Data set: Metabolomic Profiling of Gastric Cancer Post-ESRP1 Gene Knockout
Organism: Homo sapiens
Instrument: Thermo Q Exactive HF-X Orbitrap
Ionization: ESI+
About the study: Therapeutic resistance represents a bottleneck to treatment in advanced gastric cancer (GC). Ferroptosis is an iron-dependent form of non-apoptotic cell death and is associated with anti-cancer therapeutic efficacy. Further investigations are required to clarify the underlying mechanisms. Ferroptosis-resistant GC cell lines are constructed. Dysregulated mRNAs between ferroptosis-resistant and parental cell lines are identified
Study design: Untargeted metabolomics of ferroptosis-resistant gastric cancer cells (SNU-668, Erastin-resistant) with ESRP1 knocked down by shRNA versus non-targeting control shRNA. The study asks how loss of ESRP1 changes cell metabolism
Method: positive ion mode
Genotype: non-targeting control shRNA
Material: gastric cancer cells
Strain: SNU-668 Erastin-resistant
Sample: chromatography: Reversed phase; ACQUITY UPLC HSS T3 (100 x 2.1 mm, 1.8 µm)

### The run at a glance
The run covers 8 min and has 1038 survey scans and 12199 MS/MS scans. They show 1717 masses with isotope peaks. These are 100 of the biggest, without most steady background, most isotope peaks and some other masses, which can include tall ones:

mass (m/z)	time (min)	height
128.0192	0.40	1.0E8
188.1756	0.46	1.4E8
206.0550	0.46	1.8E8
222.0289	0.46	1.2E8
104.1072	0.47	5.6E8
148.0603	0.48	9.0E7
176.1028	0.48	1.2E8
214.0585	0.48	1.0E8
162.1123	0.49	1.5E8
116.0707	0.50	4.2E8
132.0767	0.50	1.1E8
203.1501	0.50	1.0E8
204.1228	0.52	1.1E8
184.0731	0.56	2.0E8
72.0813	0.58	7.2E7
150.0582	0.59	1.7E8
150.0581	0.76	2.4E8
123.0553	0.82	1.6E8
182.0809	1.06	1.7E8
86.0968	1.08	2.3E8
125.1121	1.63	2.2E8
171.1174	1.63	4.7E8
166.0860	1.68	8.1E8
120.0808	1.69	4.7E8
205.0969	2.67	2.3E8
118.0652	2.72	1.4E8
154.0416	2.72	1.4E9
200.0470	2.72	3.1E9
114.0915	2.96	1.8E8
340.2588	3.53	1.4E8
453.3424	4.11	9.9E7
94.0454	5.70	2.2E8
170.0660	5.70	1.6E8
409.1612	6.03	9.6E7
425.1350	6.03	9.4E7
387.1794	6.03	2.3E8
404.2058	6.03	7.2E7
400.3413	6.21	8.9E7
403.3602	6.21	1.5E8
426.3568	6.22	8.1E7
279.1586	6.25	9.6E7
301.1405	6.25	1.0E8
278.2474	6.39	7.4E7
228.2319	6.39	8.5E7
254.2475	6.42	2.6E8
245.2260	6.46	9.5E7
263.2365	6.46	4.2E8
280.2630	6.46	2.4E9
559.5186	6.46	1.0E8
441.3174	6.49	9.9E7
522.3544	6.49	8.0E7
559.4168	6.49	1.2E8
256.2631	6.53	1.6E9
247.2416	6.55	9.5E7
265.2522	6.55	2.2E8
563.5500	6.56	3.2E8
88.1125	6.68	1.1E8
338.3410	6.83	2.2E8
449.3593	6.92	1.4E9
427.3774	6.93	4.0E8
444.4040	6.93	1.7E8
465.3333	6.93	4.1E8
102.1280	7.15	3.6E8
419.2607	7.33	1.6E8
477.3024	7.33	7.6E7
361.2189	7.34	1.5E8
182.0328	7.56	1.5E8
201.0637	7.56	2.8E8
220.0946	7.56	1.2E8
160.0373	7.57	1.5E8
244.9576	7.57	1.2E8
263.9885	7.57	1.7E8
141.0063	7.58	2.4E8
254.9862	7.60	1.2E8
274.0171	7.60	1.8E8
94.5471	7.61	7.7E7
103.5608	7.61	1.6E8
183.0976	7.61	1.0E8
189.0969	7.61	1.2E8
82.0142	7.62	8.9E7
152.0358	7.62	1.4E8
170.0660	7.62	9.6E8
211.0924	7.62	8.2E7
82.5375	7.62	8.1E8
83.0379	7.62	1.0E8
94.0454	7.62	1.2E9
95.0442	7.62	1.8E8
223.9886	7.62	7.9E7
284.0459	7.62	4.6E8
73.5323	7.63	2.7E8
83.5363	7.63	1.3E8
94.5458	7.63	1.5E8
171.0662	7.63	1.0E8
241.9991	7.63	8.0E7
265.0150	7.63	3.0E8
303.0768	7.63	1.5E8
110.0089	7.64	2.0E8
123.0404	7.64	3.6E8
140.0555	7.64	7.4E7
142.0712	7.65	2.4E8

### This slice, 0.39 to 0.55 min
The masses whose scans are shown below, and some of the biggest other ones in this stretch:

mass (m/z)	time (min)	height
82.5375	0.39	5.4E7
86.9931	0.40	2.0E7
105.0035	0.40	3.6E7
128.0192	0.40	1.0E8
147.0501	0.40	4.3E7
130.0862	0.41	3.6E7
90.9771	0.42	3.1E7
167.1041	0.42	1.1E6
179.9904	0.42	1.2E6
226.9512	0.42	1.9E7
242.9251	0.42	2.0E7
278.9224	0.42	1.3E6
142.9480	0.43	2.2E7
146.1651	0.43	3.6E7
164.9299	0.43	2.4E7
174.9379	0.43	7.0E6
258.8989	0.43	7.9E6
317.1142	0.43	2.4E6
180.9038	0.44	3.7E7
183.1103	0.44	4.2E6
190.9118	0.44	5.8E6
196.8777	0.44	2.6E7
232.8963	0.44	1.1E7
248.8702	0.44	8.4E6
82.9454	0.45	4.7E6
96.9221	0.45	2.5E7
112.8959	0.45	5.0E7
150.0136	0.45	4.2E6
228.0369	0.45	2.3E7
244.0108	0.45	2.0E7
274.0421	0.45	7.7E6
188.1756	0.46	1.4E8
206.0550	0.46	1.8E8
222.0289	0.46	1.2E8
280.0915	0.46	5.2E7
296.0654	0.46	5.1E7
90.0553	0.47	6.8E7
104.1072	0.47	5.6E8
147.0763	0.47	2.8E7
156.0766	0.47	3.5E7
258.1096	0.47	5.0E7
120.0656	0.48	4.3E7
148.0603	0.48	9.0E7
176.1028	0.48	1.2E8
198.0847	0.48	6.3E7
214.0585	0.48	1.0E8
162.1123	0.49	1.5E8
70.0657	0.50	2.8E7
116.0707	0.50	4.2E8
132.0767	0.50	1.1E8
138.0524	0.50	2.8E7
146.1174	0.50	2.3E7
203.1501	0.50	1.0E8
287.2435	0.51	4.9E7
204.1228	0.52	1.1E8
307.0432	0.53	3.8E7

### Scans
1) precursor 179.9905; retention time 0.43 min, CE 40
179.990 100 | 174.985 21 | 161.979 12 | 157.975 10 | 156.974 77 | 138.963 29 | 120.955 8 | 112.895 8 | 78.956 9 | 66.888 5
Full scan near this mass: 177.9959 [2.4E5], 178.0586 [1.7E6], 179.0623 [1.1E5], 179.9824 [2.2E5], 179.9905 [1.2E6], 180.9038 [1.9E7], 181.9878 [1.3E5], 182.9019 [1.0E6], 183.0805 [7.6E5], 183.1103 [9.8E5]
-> Reads as inorganic or metal-containing ion.

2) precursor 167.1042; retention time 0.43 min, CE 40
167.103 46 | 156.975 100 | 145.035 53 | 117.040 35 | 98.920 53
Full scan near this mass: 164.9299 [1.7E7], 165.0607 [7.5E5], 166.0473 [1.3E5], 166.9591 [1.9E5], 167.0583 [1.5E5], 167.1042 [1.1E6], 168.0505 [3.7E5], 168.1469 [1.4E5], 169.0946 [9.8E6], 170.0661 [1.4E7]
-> Best ion formula, uncertain: C8H16NaO2+. Another ion of the same compound would help confirm this. Some main peaks are unassigned, so the spectrum may be mixed.

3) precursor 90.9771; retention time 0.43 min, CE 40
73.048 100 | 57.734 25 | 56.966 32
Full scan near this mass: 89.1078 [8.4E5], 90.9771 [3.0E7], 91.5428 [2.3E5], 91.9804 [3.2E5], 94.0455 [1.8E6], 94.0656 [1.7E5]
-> Reads as salt cluster ion. A better scan would help confirm this.

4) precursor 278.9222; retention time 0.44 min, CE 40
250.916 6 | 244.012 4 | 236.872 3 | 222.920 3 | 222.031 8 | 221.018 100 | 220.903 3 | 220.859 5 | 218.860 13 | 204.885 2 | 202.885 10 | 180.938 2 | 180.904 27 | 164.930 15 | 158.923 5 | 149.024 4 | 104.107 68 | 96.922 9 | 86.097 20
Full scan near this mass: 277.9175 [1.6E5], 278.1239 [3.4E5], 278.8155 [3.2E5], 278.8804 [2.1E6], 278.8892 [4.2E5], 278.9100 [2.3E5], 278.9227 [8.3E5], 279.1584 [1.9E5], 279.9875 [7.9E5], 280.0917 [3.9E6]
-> Reads as inorganic or metal-containing ion. A better scan would help confirm this. The spectrum may be mixed.

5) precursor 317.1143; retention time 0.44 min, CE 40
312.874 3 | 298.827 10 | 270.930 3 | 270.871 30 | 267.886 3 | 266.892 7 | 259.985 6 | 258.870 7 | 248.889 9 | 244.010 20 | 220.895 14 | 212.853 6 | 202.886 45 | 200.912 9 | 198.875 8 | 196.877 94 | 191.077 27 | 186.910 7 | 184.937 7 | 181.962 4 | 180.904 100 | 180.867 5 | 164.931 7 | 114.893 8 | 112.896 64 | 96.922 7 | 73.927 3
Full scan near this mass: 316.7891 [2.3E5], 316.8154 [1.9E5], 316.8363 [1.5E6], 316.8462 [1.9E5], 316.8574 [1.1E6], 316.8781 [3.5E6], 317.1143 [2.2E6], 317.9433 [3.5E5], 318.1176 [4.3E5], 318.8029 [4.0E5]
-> Ion formula C16H22KO4+; adduct and structure open. Another ion of the same compound would help confirm this. Some main peaks are unassigned, so the spectrum may be mixed. The spectrum may be mixed.

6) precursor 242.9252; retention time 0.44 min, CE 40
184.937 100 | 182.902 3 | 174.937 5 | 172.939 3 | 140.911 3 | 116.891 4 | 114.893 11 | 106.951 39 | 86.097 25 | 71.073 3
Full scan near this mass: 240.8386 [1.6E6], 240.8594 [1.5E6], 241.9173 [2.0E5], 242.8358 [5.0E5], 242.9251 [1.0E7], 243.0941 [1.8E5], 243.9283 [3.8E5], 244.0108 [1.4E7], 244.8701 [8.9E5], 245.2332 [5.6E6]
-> Reads as inorganic or metal-containing ion.

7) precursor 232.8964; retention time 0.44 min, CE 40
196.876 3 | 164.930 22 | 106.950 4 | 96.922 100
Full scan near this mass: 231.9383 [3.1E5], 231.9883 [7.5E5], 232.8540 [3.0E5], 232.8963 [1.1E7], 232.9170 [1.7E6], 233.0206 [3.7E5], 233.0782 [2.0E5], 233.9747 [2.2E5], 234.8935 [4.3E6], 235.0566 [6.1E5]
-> Reads as salt cluster ion (C2O2ClF3Na2K+).

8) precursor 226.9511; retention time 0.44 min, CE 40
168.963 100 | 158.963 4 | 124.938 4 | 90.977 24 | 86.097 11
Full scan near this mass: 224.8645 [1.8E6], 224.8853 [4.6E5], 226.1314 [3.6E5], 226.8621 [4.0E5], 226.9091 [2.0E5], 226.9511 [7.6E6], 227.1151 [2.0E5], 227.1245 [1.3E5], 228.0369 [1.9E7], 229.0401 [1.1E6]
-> Reads as salt cluster ion.

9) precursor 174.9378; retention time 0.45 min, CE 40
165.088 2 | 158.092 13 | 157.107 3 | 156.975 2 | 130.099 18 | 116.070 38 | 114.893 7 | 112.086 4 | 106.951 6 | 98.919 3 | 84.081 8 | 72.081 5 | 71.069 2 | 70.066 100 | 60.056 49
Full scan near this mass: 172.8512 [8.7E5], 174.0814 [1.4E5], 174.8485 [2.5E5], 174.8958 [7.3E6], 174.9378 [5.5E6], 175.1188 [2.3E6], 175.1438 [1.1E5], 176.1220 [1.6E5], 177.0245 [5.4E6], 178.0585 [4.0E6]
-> Unassigned. The spectrum may be mixed.

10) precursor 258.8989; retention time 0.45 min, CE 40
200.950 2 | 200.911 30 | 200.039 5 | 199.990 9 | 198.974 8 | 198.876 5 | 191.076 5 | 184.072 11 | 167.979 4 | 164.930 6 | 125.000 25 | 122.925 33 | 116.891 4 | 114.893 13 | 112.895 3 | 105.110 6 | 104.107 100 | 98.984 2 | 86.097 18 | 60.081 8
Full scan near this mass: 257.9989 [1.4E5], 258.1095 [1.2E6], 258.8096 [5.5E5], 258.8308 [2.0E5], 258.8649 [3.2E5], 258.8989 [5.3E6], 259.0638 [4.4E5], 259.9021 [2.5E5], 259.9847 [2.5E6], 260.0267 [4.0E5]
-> Unknown.

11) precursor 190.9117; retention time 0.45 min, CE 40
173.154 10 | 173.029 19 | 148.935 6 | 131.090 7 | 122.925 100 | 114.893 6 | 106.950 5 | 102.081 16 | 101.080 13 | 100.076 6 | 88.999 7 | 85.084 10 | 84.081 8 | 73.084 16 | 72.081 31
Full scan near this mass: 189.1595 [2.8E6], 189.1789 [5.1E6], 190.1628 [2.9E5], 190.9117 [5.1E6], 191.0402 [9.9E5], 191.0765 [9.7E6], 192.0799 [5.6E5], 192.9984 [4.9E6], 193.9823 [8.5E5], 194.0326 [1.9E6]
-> No confident match or formula. The spectrum may be mixed.

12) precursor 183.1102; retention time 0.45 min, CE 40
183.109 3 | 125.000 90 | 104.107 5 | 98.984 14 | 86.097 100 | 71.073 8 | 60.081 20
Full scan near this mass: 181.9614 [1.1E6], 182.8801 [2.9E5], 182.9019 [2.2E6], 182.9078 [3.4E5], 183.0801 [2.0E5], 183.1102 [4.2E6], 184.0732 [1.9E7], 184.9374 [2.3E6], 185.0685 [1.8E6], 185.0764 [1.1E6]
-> Tentatively N-Methyllysine, CNCCCCC(N)C(=O)O (C7H16N2O2, [M+Na]+). Likely class: Carboxylic acids and derivatives. Another ion of the same compound would help confirm this.
Annotated peaks: 183.109 C7H16N2NaO2+ (precursor); 104.107 C5H14NO+ (loss of C2H2NNaO); 86.097 C5H12N+ (loss of C2H4NNaO2); 60.081 C3H10N+

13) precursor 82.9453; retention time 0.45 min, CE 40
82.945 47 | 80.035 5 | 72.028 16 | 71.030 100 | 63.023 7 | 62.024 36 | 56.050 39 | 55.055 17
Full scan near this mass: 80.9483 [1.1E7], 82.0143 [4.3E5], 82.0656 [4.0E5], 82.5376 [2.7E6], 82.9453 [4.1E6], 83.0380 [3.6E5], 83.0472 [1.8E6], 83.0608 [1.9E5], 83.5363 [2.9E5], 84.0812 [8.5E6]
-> Unknown. The spectrum may be mixed.

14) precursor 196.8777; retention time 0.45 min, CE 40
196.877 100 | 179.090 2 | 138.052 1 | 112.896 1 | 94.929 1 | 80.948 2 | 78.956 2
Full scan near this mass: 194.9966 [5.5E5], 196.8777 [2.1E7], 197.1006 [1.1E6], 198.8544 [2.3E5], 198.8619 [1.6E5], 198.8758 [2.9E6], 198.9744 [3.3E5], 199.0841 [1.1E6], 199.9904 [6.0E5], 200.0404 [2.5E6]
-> Reads as inorganic or metal-containing ion.

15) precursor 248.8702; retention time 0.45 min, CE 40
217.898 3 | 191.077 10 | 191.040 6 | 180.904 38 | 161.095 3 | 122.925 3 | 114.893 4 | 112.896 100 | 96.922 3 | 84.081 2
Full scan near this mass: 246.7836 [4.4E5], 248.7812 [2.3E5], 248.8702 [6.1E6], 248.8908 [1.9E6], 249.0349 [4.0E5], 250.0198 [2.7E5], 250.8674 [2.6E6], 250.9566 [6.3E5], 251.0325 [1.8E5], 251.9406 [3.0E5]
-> Reads as inorganic or metal-containing ion.

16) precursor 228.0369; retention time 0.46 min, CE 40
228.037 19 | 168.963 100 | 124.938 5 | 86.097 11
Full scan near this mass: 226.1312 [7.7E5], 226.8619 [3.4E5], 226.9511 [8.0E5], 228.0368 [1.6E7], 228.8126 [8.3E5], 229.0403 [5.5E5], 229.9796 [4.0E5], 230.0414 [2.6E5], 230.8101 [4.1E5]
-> Reads as inorganic or metal-containing ion.

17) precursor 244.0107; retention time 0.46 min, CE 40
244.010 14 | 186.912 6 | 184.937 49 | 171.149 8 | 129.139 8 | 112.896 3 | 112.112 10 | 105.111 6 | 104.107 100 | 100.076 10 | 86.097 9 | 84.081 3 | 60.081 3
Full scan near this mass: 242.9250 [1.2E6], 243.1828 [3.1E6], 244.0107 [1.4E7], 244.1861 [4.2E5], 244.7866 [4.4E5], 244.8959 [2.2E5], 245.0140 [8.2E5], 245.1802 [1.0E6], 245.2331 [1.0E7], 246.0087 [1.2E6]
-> Ion formula C5H13KNNaO4P+; adduct and structure open. Another ion of the same compound would help confirm this. Some main peaks are unassigned, so the spectrum may be mixed.

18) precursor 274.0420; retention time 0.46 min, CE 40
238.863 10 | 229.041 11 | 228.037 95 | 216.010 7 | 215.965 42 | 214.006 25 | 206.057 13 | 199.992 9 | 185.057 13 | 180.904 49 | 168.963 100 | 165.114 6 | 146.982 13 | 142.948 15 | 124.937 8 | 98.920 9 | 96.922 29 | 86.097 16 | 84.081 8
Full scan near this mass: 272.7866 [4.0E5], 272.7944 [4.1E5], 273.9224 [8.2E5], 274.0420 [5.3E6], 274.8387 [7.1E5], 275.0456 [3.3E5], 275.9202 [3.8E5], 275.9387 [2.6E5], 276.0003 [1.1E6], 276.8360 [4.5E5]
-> Losses from the precursor: CH2O2 to 228.037.

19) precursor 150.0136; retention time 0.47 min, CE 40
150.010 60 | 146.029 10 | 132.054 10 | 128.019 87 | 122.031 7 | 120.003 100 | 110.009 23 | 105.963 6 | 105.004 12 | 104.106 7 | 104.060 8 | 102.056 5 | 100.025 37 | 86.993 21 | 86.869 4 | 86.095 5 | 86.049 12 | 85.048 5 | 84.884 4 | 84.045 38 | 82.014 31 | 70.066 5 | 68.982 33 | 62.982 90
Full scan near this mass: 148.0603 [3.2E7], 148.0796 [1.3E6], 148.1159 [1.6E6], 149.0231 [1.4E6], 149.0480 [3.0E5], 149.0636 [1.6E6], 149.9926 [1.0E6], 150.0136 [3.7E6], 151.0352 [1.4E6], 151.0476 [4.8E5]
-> Losses from the precursor: CH2O to 120.003.

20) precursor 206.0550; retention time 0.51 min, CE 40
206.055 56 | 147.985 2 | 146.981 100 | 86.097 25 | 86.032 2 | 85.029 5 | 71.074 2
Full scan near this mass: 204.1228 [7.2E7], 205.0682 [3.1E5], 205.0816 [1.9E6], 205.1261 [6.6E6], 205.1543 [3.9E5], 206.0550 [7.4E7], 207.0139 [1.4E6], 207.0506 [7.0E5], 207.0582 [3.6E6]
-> [M+Na]+ of C5H14NO4P, probably Phosphocholine, C[N+](C)(C)CCOP(=O)([O-])O. Likely class: Organic phosphoric acids and derivatives.
Annotated peaks: 206.055 C5H14NNaO4P+ (precursor); 146.981 C2H5NaO4P+ (loss of C3H9N); 86.097 C5H12N+
Candidates for C5H14NO4P [M+Na]+, with the chance of each: Phosphocholine, C[N+](C)(C)CCOP(=O)([O-])O: 90%; none of these: 10%

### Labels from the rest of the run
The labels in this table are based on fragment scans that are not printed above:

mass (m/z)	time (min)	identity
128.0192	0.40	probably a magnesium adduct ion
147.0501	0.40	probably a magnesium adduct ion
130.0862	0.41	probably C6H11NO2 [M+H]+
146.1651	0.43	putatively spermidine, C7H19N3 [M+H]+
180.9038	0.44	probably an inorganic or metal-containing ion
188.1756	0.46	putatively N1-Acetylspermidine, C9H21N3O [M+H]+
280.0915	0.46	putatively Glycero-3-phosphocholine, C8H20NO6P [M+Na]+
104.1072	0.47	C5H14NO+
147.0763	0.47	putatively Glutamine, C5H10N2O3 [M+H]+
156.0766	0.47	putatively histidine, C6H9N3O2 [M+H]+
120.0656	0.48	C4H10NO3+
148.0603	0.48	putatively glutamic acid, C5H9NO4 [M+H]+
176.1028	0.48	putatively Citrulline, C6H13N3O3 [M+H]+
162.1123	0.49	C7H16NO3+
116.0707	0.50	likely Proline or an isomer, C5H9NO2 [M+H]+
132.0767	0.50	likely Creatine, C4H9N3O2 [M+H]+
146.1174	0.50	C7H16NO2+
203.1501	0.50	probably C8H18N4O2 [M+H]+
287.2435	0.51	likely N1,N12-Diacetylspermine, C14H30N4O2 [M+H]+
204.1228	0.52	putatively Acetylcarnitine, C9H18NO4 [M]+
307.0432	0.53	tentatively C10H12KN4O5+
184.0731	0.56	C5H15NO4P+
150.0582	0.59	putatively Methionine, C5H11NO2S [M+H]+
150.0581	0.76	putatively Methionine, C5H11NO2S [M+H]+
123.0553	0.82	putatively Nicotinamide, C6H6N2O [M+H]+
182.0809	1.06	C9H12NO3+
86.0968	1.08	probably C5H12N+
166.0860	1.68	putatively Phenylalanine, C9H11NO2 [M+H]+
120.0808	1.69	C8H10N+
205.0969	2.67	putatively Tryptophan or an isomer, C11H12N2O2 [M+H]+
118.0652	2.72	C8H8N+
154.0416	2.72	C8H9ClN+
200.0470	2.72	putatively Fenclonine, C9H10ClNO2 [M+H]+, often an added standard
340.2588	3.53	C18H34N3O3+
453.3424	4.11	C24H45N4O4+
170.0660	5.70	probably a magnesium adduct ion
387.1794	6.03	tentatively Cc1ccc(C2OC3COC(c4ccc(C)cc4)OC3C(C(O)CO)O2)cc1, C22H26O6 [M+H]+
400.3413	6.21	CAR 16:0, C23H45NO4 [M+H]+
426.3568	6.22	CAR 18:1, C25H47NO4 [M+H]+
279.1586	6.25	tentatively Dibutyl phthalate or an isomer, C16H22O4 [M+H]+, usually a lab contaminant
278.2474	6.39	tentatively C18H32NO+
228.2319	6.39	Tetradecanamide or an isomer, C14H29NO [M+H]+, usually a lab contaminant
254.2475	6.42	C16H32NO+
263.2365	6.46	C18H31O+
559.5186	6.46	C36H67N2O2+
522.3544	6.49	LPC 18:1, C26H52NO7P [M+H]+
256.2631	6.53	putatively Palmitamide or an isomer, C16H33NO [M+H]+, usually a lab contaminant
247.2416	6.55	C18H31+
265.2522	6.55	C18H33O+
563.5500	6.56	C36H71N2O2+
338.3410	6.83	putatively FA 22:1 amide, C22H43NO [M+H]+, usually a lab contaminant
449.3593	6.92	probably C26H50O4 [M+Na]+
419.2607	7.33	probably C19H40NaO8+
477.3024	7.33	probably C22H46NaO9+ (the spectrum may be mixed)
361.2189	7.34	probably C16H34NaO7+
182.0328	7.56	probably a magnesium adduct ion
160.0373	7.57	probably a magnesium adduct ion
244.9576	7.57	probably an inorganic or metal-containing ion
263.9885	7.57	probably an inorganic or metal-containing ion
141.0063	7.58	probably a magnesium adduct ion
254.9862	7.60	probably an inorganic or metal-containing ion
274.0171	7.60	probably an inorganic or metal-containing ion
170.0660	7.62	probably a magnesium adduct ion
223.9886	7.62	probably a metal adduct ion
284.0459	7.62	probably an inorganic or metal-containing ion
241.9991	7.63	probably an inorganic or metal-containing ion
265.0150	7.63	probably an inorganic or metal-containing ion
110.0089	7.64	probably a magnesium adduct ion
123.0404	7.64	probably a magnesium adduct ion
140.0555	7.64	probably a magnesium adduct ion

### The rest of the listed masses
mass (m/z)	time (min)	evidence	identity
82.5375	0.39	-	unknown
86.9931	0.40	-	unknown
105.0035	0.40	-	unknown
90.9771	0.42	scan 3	probably a salt cluster ion
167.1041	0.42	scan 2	tentatively C8H16NaO2+ (the spectrum may be mixed)
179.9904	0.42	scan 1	probably an inorganic or metal-containing ion
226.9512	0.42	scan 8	probably a salt cluster ion
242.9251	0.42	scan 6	probably an inorganic or metal-containing ion
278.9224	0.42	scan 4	probably an inorganic or metal-containing ion
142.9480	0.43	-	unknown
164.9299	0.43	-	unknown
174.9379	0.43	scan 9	unknown
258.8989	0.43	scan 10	unknown
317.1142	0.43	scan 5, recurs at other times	probably C16H22KO4+ (the spectrum may be mixed) (perhaps background, or a peak's tail)
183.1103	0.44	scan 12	tentatively N-Methyllysine, C7H16N2O2 [M+Na]+
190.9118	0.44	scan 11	unknown
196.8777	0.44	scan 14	probably an inorganic or metal-containing ion
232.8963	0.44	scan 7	probably a salt cluster ion
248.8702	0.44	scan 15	probably an inorganic or metal-containing ion
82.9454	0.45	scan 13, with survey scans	probably an isotope peak of 80.9483
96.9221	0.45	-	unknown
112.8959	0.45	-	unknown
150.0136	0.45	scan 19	unknown
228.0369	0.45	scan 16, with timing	probably [M+2Na-H]+ of the molecule that gives 206.0550 (likely Phosphocholine)
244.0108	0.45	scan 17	probably C5H13KNNaO4P+ (the spectrum may be mixed)
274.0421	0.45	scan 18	unknown
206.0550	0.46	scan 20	likely Phosphocholine, C5H14NO4P [M+Na]+
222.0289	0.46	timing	probably [M+K]+ of the molecule that gives 206.0550 (likely Phosphocholine)
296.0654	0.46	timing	probably [M+K]+ of the molecule that gives 280.0915 (putatively Glycero-3-phosphocholine)
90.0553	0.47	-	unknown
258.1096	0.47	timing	probably [M+H]+ of the molecule that gives 280.0915 (putatively Glycero-3-phosphocholine)
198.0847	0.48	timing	probably [M+Na]+ of the molecule that gives 176.1028 (putatively Citrulline)
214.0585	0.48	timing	probably [M+K]+ of the molecule that gives 176.1028 (putatively Citrulline)
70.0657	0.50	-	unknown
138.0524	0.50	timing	probably [M+Na]+ of the molecule that gives 116.0707 (likely Proline or an isomer)
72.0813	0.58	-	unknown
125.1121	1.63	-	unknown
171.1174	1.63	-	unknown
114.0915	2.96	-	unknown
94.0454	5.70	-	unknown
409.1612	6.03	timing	probably [M+Na]+ of the molecule that gives 387.1794 (C22H26O6)
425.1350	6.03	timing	probably [M+K]+ of the molecule that gives 387.1794 (C22H26O6)
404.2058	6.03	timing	probably [M+NH4]+ of the molecule that gives 387.1794 (C22H26O6)
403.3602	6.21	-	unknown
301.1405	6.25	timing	probably [M+Na]+ of the molecule that gives 279.1586 (tentatively Dibutyl phthalate or an isomer), usually a lab contaminant
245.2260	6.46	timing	probably [M+H-H2O]+ of the molecule that gives 263.2365 (C18H30O)
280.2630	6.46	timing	probably [M+NH4]+ of the molecule that gives 263.2365 (C18H30O)
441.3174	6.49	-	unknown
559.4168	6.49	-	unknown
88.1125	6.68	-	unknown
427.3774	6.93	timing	probably [M+H]+ of the molecule that gives 449.3593 (C26H50O4)
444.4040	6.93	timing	probably [M+NH4]+ of the molecule that gives 449.3593 (C26H50O4)
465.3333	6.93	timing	probably [M+K]+ of the molecule that gives 449.3593 (C26H50O4)
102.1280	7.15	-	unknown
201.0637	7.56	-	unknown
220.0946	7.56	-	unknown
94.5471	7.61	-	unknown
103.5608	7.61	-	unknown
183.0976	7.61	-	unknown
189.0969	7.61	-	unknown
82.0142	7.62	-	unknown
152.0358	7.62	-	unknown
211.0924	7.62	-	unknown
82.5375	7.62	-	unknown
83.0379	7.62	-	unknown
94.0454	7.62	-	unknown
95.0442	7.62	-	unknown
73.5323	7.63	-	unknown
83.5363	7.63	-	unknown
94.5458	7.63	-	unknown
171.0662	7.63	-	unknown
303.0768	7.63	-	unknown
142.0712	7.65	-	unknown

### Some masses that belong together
- At 0.46 min, 3 masses probably come from one molecule, likely Phosphocholine (C5H14NO4P): 206.0550 [M+Na]+, 222.0289 [M+K]+ and 228.0369 [M+2Na-H]+.
- At 0.46 min, 3 masses probably come from one molecule, putatively Glycero-3-phosphocholine (C8H20NO6P): 280.0915 [M+Na]+, 258.1096 [M+H]+ and 296.0654 [M+K]+.
- At 0.48 min, 3 masses probably come from one molecule, putatively Citrulline (C6H13N3O3): 176.1028 [M+H]+, 198.0847 [M+Na]+ and 214.0585 [M+K]+.
- At 0.50 min, 2 masses probably come from one molecule, likely Proline or an isomer (C5H9NO2): 116.0707 [M+H]+ and 138.0524 [M+Na]+.
- At 6.03 min, 4 masses probably come from one molecule, tentatively Cc1ccc(C2OC3COC(c4ccc(C)cc4)OC3C(C(O)CO)O2)cc1 (C22H26O6): 387.1794 [M+H]+, 409.1612 [M+Na]+, 404.2058 [M+NH4]+ and 425.1350 [M+K]+.
- At 6.25 min, 2 masses probably come from one molecule, tentatively Dibutyl phthalate or an isomer (C16H22O4), usually a lab contaminant: 279.1586 [M+H]+ and 301.1405 [M+Na]+.
- At 6.46 min, 3 masses probably come from one molecule, C18H30O: 263.2365 [M+H]+, 280.2630 [M+NH4]+ and 245.2260 [M+H-H2O]+.
- At 6.92 min, 4 masses probably come from one molecule, C26H50O4: 449.3593 [M+Na]+, 427.3774 [M+H]+, 444.4040 [M+NH4]+ and 465.3333 [M+K]+.